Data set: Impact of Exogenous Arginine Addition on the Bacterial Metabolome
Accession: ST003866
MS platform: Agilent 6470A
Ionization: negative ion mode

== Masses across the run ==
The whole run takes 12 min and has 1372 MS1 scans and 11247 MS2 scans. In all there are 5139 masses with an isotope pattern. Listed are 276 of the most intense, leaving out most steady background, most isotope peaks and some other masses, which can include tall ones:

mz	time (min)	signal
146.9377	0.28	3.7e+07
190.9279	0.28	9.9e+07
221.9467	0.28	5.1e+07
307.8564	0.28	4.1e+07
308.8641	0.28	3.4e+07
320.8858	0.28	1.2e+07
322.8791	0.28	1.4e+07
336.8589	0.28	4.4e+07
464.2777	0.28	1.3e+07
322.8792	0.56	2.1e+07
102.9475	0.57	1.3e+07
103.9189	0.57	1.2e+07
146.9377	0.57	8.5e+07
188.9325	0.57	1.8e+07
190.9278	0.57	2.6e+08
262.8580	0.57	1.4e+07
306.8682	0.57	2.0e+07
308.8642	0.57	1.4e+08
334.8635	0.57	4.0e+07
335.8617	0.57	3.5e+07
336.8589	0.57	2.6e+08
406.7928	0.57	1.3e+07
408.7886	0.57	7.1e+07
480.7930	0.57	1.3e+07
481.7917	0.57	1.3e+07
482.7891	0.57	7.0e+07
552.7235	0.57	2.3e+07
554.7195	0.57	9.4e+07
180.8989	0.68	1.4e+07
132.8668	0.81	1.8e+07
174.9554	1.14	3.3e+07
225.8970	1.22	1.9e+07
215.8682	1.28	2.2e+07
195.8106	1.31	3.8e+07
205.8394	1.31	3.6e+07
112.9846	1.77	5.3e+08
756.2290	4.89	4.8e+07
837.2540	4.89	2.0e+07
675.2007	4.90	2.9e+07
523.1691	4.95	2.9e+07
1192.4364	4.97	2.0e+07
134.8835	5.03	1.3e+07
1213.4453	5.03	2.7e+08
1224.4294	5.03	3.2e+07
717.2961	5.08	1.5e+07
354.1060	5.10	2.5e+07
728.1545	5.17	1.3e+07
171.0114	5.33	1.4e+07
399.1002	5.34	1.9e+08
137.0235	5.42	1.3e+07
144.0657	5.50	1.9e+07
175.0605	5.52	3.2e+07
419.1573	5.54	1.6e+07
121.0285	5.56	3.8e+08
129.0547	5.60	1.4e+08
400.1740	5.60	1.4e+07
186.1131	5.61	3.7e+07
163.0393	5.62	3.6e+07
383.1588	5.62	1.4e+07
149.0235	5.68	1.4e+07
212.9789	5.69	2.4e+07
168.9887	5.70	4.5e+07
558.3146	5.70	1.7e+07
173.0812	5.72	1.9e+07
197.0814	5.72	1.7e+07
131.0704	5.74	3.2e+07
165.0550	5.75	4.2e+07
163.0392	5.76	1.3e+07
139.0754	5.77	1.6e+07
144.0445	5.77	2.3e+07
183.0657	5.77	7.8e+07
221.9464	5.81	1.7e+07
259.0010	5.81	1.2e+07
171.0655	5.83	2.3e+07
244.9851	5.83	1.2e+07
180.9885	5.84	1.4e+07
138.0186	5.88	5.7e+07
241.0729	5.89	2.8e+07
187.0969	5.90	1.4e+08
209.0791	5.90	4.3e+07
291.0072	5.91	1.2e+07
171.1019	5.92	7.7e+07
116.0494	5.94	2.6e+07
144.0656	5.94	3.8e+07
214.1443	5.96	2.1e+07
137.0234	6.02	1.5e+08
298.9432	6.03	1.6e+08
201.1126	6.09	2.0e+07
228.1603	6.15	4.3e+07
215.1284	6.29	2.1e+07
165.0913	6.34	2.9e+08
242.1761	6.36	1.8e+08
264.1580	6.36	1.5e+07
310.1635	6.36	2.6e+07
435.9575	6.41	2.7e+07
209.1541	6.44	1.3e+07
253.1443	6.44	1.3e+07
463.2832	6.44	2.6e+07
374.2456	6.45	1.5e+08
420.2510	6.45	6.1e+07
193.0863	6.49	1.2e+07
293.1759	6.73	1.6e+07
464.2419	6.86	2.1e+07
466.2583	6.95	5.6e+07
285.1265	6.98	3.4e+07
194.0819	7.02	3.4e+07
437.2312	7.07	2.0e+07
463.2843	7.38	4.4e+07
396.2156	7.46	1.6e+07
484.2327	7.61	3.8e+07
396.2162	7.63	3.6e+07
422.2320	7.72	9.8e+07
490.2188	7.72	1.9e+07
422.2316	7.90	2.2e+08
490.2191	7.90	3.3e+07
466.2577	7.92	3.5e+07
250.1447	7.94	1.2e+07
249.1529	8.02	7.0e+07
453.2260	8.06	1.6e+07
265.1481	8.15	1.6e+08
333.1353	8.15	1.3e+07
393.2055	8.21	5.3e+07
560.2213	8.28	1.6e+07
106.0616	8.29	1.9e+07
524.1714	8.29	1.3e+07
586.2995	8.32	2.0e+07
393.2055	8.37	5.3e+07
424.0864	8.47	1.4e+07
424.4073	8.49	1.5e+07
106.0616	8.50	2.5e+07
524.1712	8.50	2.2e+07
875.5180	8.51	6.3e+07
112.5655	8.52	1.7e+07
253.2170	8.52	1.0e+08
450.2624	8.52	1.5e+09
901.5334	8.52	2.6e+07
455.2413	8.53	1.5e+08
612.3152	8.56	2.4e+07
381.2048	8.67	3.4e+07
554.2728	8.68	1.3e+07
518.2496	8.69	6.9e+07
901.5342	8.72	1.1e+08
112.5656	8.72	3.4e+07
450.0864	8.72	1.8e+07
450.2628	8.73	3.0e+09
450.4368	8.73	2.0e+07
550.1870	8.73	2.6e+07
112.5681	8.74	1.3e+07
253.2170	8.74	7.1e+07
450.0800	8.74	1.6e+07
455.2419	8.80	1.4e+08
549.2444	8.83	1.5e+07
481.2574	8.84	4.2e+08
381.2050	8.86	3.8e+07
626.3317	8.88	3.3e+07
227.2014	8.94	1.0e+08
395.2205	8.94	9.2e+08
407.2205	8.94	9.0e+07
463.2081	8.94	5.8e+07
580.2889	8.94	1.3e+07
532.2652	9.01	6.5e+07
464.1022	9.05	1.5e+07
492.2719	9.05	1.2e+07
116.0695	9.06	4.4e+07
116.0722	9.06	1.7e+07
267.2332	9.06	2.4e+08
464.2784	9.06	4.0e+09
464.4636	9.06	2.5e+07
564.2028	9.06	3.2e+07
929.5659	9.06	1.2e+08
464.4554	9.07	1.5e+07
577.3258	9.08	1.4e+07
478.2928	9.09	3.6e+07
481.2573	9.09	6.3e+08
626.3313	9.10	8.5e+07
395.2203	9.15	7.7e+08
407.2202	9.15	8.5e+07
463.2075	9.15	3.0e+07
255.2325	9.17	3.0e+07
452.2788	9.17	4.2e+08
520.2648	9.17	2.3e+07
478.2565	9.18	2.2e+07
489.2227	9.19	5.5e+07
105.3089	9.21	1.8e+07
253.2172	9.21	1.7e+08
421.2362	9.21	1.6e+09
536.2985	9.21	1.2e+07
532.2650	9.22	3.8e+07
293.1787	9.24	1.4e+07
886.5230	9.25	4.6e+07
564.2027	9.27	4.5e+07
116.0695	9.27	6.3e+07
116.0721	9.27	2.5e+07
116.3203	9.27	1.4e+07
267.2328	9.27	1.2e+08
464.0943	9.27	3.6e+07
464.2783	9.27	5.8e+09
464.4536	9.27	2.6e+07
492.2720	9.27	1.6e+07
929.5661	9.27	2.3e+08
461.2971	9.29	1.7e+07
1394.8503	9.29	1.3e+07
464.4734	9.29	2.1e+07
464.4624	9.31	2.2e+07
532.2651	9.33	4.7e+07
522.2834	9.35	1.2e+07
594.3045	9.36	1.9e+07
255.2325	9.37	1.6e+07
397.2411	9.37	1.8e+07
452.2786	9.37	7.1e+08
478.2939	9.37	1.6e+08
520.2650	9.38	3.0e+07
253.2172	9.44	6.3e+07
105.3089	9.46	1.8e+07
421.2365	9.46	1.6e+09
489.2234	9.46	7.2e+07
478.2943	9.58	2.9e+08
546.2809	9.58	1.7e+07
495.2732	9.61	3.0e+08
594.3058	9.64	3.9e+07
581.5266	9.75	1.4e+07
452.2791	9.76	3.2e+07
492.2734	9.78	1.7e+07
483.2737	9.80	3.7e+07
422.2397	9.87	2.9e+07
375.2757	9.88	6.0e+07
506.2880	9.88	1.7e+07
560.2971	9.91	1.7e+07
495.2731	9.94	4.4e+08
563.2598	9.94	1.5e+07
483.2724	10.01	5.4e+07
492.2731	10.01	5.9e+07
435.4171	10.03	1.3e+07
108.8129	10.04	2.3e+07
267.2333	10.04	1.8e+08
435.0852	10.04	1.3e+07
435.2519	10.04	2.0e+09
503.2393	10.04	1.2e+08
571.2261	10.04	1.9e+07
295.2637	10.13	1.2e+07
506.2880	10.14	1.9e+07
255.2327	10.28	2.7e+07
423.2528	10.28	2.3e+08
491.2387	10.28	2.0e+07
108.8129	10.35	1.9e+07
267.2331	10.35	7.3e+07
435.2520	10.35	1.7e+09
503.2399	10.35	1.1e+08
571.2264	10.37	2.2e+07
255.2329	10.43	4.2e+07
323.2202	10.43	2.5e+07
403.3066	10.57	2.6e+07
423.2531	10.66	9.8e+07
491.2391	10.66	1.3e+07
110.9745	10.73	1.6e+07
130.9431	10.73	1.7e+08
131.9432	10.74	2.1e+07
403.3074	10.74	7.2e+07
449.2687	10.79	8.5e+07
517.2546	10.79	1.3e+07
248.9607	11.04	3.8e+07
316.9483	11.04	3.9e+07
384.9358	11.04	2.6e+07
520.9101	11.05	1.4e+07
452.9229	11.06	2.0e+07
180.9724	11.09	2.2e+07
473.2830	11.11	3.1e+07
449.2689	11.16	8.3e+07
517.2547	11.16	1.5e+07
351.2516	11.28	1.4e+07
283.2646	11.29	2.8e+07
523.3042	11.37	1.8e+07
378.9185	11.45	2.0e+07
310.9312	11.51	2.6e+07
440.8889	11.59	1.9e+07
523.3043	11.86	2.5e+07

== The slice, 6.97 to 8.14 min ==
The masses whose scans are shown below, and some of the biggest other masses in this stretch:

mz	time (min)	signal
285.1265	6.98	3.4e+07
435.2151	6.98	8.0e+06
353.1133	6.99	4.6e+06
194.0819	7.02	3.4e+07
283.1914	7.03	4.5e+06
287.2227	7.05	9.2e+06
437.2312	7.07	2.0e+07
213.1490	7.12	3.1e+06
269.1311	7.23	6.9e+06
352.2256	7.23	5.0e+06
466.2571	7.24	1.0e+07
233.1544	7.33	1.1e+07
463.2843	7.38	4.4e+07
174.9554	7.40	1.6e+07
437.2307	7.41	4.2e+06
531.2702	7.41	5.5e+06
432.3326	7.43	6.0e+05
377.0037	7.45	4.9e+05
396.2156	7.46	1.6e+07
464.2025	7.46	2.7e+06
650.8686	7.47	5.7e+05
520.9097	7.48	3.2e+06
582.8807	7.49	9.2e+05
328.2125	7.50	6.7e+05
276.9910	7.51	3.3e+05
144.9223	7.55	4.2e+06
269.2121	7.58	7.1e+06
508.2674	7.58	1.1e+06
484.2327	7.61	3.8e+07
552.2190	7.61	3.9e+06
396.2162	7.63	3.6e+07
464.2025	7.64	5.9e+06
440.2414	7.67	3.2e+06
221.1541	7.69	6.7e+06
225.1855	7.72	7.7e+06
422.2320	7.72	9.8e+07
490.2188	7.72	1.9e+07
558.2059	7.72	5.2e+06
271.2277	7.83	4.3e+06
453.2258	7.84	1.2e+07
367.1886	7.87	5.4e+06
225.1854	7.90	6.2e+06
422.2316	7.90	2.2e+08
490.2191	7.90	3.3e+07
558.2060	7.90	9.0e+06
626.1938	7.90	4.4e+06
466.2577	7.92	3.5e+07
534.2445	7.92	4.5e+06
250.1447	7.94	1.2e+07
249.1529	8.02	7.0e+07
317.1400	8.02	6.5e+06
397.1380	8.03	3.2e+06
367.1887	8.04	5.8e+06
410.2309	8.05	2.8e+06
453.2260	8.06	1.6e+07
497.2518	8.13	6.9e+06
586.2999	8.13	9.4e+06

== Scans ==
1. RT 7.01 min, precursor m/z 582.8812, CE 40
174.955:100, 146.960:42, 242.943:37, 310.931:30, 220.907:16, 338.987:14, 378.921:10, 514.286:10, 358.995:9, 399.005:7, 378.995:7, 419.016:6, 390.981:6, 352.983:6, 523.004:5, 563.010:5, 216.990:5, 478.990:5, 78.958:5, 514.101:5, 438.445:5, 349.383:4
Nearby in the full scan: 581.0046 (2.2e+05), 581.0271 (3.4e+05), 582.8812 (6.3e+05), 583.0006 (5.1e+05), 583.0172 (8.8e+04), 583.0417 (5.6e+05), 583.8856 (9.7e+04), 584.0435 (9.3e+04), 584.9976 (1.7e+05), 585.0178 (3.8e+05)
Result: Likely inorganic or metal-containing ion. (p = 0.80) The spectrum may be mixed.

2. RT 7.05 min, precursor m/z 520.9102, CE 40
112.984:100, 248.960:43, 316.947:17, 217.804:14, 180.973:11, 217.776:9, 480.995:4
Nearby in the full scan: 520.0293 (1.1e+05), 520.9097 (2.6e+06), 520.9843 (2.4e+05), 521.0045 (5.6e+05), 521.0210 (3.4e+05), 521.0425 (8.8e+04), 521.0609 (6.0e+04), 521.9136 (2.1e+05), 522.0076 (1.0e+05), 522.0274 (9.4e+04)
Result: Likely inorganic or metal-containing ion. (p = 0.80)

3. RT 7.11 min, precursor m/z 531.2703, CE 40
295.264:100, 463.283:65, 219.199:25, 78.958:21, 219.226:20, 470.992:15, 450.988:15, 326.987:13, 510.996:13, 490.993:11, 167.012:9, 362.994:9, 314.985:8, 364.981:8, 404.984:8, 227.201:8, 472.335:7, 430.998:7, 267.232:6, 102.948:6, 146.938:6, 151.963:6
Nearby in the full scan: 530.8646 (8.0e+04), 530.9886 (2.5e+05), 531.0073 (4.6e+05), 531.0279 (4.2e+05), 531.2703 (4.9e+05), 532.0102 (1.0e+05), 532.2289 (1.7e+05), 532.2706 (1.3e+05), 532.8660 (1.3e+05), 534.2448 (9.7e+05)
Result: Best ion formula, uncertain: C24H45NaO9P-. This ion alone may not settle the call. (p = 0.63) The spectrum may be mixed.
Peaks:
- 463.283 C23H44O7P- (CHNaO2 lost)
- 295.264 C19H35O2-
- 267.232 C17H31O2-
- 227.201 C14H27O2-
- 78.958 O3P-

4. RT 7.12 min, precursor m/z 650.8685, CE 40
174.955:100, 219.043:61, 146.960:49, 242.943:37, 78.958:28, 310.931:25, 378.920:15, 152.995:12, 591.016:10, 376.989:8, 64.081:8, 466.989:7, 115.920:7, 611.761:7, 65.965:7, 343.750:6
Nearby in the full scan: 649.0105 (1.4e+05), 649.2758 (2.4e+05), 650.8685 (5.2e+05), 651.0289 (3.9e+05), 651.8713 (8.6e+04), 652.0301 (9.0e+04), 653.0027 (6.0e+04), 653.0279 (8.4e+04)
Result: Likely inorganic or metal-containing ion. (p = 0.80)

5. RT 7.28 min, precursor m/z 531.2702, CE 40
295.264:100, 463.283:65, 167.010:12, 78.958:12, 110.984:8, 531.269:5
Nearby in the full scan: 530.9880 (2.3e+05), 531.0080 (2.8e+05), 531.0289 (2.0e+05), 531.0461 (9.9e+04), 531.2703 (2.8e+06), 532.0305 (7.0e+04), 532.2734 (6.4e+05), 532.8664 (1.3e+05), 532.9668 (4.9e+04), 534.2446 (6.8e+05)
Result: Ion C24H45NaO9P-, likely [M-H+HCOONa]- of C23H45O7P; structure open. (p = 0.87). Class: Glycerophospholipids. This ion alone may not settle the call.
Peaks:
- 531.269 C24H45NaO9P- (precursor)
- 295.264 C19H35O2-
- 78.958 O3P-

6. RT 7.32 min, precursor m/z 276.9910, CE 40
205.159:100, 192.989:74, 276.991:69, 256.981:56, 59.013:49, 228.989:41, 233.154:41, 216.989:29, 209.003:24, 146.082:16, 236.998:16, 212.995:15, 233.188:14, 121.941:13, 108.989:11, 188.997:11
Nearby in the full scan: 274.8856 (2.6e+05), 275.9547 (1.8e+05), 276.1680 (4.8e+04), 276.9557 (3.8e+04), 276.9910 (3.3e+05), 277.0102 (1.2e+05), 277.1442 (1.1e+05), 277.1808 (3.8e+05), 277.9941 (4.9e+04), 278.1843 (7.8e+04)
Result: No formula scored well. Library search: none. The spectrum may be mixed.

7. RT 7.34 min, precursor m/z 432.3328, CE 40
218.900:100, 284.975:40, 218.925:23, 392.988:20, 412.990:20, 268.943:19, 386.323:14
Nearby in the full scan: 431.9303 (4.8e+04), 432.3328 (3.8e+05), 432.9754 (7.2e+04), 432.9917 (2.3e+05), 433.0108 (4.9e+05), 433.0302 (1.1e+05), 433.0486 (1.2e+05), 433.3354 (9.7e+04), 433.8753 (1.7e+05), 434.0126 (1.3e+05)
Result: Best ion formula, uncertain: C23H46NO6-. Some main peaks are unassigned, so the spectrum may be mixed. The spectrum may be mixed.

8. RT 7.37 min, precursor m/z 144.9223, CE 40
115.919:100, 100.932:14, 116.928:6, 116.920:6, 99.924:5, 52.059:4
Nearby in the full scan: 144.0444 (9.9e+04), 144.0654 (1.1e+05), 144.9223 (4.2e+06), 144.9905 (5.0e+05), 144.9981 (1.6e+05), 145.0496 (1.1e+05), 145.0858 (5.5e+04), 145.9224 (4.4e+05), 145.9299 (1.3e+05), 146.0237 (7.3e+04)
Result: Likely inorganic or metal-containing ion. (p = 0.80)

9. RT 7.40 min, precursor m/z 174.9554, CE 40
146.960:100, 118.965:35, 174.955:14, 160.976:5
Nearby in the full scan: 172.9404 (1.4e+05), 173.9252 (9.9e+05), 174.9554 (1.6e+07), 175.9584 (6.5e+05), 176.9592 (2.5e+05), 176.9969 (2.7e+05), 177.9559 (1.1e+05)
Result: Reads as calcium adduct ion (CaC3H3O6-). (p = 0.89)

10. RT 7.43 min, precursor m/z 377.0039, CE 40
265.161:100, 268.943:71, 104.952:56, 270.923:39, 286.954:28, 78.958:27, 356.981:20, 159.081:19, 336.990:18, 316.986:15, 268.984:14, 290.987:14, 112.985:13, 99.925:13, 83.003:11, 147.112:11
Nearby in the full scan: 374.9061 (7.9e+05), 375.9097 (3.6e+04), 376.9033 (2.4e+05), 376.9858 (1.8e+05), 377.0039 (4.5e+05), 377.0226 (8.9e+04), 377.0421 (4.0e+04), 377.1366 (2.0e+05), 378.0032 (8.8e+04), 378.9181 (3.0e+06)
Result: Likely inorganic or metal-containing ion. (p = 0.80) The spectrum may be mixed.

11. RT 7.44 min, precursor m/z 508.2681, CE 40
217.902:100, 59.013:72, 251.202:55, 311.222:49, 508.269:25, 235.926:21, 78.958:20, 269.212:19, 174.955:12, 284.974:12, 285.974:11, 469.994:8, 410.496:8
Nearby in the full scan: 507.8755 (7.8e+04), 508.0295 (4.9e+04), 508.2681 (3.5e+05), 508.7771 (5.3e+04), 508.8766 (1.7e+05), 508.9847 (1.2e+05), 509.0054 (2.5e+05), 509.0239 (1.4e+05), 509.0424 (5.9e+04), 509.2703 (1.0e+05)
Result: Ion C23H43NO9P-, likely [M-H]- of C23H44NO9P; structure open. (p = 0.82) The spectrum may be mixed.
Peaks:
- 508.269 C23H43NO9P- (precursor)
- 311.222 C18H31O4-
- 269.212 C19H27N-•
- 78.958 O3P-
- 59.013 C2H3O2-

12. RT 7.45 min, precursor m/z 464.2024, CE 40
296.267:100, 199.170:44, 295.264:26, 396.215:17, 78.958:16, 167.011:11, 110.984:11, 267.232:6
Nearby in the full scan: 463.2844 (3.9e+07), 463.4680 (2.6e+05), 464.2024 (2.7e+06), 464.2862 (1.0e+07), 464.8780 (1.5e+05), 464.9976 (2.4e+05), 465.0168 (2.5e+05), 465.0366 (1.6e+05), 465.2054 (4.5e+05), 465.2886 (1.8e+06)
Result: Best ion formula, uncertain: C18H36NNaO9P-. This ion alone may not settle the call. The spectrum may be mixed.

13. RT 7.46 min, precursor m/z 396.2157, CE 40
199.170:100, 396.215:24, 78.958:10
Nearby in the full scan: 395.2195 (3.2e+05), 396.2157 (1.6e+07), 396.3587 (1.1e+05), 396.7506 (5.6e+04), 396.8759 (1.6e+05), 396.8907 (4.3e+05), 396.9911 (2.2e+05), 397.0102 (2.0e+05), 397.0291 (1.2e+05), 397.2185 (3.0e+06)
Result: Lipid: LPE 12:0 (C17H36NO7P, [M-H]-).
Peaks:
- 396.215 C17H35NO7P- (precursor)
- 199.170 C12H23O2-
- 78.958 O3P-

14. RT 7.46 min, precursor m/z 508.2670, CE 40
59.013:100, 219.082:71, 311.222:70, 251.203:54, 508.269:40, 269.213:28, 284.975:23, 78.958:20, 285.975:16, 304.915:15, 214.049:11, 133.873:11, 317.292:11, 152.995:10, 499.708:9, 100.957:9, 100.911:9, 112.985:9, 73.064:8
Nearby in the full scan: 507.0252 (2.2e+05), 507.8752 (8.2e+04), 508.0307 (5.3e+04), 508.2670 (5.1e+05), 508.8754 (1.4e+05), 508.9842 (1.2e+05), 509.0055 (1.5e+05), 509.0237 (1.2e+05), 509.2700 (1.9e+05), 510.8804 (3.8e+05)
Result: Ion C23H43NO9P-, likely [M-H]- of C23H44NO9P; structure open. (p = 0.81) The spectrum may be mixed.
Peaks:
- 508.269 C23H43NO9P- (precursor)
- 311.222 C18H31O4-
- 269.213 C19H27N-•
- 214.049 C12H8NO3-
- 152.995 C3H6O5P-
- 78.958 O3P-
- 59.013 C2H3O2-

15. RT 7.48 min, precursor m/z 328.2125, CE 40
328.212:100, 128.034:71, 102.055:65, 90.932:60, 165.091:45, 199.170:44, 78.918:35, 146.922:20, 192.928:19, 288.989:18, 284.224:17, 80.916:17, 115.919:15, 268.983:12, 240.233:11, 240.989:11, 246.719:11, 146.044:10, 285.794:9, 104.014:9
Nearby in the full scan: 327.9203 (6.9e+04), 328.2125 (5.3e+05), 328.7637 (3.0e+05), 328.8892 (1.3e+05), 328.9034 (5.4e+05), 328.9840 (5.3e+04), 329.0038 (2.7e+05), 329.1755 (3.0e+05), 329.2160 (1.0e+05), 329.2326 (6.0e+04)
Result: Likely glutamate dodecanoic acid, CCCCCCCCCCCC(=O)NC(CCC(=O)O)C(=O)O or a close isomer (C17H31NO5, [M-H]-). The spectrum may be mixed.

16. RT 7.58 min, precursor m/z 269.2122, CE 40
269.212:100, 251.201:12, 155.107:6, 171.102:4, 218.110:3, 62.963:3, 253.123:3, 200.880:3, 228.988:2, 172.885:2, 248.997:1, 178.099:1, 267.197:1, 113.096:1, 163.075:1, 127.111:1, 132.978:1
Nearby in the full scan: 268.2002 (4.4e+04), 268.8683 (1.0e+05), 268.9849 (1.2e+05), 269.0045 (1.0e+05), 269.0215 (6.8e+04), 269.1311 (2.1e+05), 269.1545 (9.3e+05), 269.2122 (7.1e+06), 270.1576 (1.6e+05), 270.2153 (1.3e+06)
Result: Ion C16H29O3-, likely [M-H]- of C16H30O3; structure open. (p = 0.99). Class: Fatty Acyls.
Peaks:
- 269.212 C16H29O3- (precursor)
- 251.201 C16H27O2- (H2O lost)
- 171.102 C9H15O3- (C7H14 lost)
- 155.107 C9H15O2-
- 127.111 C8H15O-
- 113.096 C7H13O-

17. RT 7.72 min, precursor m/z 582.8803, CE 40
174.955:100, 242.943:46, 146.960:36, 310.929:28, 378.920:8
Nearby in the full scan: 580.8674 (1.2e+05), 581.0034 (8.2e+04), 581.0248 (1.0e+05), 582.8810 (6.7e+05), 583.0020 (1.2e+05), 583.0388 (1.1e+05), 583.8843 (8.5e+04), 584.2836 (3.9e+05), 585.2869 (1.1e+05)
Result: Likely inorganic or metal-containing ion. (p = 0.80)

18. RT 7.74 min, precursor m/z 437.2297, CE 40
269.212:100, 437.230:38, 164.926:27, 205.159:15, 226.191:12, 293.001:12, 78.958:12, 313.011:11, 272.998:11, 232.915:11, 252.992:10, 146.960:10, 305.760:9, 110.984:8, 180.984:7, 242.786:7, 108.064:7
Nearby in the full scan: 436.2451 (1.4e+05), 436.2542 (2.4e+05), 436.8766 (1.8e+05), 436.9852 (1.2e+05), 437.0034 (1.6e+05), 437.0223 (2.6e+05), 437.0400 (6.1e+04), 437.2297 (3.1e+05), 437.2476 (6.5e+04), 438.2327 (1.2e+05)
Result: Best ion formula, uncertain: C20H38O8P-. This scan alone may not settle the call. (p = 0.70) The spectrum may be mixed.
Peaks:
- 437.230 C20H38O8P- (precursor)
- 269.212 C16H29O3-
- 205.159 C14H21O-
- 110.984 CH4O4P-
- 78.958 O3P-

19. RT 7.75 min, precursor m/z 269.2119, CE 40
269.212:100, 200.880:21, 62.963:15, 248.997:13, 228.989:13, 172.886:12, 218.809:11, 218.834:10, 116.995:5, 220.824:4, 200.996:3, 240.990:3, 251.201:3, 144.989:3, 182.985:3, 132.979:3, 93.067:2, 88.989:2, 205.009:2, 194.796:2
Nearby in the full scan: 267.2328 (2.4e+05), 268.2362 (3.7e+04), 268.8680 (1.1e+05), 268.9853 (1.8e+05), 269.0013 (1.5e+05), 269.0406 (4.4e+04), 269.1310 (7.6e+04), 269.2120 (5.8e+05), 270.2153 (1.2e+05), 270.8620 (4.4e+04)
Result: Ion formula C16H29O3-; adduct and structure open. This scan alone may not settle the call.

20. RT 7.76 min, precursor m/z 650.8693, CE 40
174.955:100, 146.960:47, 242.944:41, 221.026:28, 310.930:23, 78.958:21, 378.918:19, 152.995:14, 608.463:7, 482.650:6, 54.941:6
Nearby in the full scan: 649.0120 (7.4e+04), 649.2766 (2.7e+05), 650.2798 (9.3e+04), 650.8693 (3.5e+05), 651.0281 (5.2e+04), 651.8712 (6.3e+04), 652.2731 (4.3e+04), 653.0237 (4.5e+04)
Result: Likely inorganic or metal-containing ion. (p = 0.80)

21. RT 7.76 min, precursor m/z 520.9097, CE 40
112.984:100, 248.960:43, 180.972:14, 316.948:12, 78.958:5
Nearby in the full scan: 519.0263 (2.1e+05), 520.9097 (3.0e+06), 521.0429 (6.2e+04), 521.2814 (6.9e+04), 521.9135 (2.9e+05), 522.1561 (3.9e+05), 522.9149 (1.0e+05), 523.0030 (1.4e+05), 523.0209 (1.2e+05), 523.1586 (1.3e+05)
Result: Likely inorganic or metal-containing ion. (p = 0.80)

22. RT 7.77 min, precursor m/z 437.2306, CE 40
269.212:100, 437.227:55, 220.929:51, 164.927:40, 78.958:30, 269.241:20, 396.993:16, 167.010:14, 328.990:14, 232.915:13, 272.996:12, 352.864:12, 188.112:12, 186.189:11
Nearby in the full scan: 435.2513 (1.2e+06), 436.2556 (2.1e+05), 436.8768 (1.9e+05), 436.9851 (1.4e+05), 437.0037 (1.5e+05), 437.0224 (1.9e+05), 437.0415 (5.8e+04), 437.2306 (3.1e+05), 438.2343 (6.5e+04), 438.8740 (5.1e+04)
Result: Best ion formula, uncertain: C20H38O8P-. This scan alone may not settle the call. The spectrum may be mixed.

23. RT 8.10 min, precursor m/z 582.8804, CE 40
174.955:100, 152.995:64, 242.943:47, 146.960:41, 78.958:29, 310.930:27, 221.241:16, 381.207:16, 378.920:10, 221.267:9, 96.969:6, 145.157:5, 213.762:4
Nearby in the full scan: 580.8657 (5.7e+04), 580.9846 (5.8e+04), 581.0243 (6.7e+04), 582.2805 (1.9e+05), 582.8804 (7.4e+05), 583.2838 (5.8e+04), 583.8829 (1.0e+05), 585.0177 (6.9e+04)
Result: Likely inorganic or metal-containing ion. (p = 0.80)

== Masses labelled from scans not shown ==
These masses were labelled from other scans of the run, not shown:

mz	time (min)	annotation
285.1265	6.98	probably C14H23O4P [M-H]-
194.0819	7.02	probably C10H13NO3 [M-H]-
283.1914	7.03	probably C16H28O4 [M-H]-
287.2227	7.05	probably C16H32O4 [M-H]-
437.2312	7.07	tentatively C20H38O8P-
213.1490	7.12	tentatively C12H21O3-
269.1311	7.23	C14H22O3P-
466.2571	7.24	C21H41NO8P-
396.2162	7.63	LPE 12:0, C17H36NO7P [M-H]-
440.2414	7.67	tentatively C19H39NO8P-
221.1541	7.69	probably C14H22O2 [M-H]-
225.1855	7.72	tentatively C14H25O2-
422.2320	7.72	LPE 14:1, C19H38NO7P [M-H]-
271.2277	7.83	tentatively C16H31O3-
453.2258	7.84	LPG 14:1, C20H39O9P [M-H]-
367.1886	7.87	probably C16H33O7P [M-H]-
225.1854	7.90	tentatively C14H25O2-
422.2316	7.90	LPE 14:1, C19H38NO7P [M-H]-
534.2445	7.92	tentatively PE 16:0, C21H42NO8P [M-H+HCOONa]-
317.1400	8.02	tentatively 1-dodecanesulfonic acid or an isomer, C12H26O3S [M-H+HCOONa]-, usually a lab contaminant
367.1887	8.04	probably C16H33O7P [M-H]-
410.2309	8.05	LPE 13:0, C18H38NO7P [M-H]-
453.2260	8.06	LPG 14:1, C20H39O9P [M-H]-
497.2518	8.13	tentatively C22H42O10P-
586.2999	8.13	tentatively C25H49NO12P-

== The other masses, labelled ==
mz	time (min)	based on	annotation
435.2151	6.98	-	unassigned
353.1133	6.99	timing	probably [M-H+HCOONa]- of the molecule that gives 285.1265 (C14H23O4P)
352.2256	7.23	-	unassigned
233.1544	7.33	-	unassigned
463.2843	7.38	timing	probably [M-H]- of the molecule that gives 531.2702 (C23H45O7P)
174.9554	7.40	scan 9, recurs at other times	probably a calcium adduct ion (perhaps background, or a peak's tail)
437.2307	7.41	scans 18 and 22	tentatively C20H38O8P- (the spectrum may be mixed)
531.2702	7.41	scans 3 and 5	probably C23H45O7P [M-H+HCOONa]-
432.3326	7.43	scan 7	tentatively C23H46NO6- (the spectrum may be mixed)
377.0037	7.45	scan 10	probably an inorganic or metal-containing ion
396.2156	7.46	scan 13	LPE 12:0, C17H36NO7P [M-H]-
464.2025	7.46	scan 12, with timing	probably [M-H+HCOONa]- of the molecule that gives 396.2156 (LPE 12:0)
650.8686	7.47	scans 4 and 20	probably an inorganic or metal-containing ion
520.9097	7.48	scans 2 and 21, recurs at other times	probably an inorganic or metal-containing ion (perhaps background, or a peak's tail)
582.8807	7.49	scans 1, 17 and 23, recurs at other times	probably an inorganic or metal-containing ion (perhaps background, or a peak's tail)
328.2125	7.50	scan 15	likely glutamate dodecanoic acid or an isomer, C17H31NO5 [M-H]- (the spectrum may be mixed)
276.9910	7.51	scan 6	unassigned
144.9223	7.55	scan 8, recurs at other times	probably an inorganic or metal-containing ion (perhaps background, or a peak's tail)
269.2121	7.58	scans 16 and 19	probably C16H30O3 [M-H]-
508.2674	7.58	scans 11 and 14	probably C23H44NO9P [M-H]- (the spectrum may be mixed)
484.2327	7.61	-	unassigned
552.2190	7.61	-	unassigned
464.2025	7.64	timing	probably [M-H+HCOONa]- of the molecule that gives 396.2162 (LPE 12:0)
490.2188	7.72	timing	probably [M-H+HCOONa]- of the molecule that gives 422.2320 (LPE 14:1)
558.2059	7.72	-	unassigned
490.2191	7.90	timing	probably [M-H+HCOONa]- of the molecule that gives 422.2316 (LPE 14:1)
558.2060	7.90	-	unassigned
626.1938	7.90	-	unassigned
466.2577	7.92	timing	probably [M-H]- of the molecule that gives 534.2445 (tentatively PE 16:0)
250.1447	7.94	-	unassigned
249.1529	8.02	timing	probably [M-H]- of the molecule that gives 317.1400 (tentatively 1-dodecanesulfonic acid or an isomer), usually a lab contaminant
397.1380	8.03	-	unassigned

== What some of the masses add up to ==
- At 6.98 min, 2 masses probably come from one molecule, C14H23O4P: 285.1265 [M-H]- and 353.1133 [M-H+HCOONa]-.
- At 7.41 min, 2 masses probably come from one molecule, C23H45O7P: 531.2702 [M-H+HCOONa]- and 463.2843 [M-H]-.
- At 7.46 min, 2 masses probably come from one molecule, LPE 12:0 (C17H36NO7P): 396.2156 [M-H]- and 464.2025 [M-H+HCOONa]-.
- At 7.63 min, 2 masses probably come from one molecule, LPE 12:0 (C17H36NO7P): 396.2162 [M-H]- and 464.2025 [M-H+HCOONa]-.
- At 7.72 min, 2 masses probably come from one molecule, LPE 14:1 (C19H38NO7P): 422.2320 [M-H]- and 490.2188 [M-H+HCOONa]-.
- At 7.90 min, 2 masses probably come from one molecule, LPE 14:1 (C19H38NO7P): 422.2316 [M-H]- and 490.2191 [M-H+HCOONa]-.
- At 7.92 min, 2 masses probably come from one molecule, tentatively PE 16:0 (C21H42NO8P): 534.2445 [M-H+HCOONa]- and 466.2577 [M-H]-.
- At 8.02 min, 2 masses probably come from one molecule, tentatively 1-dodecanesulfonic acid or an isomer (C12H26O3S), usually a lab contaminant: 317.1400 [M-H+HCOONa]- and 249.1529 [M-H]-.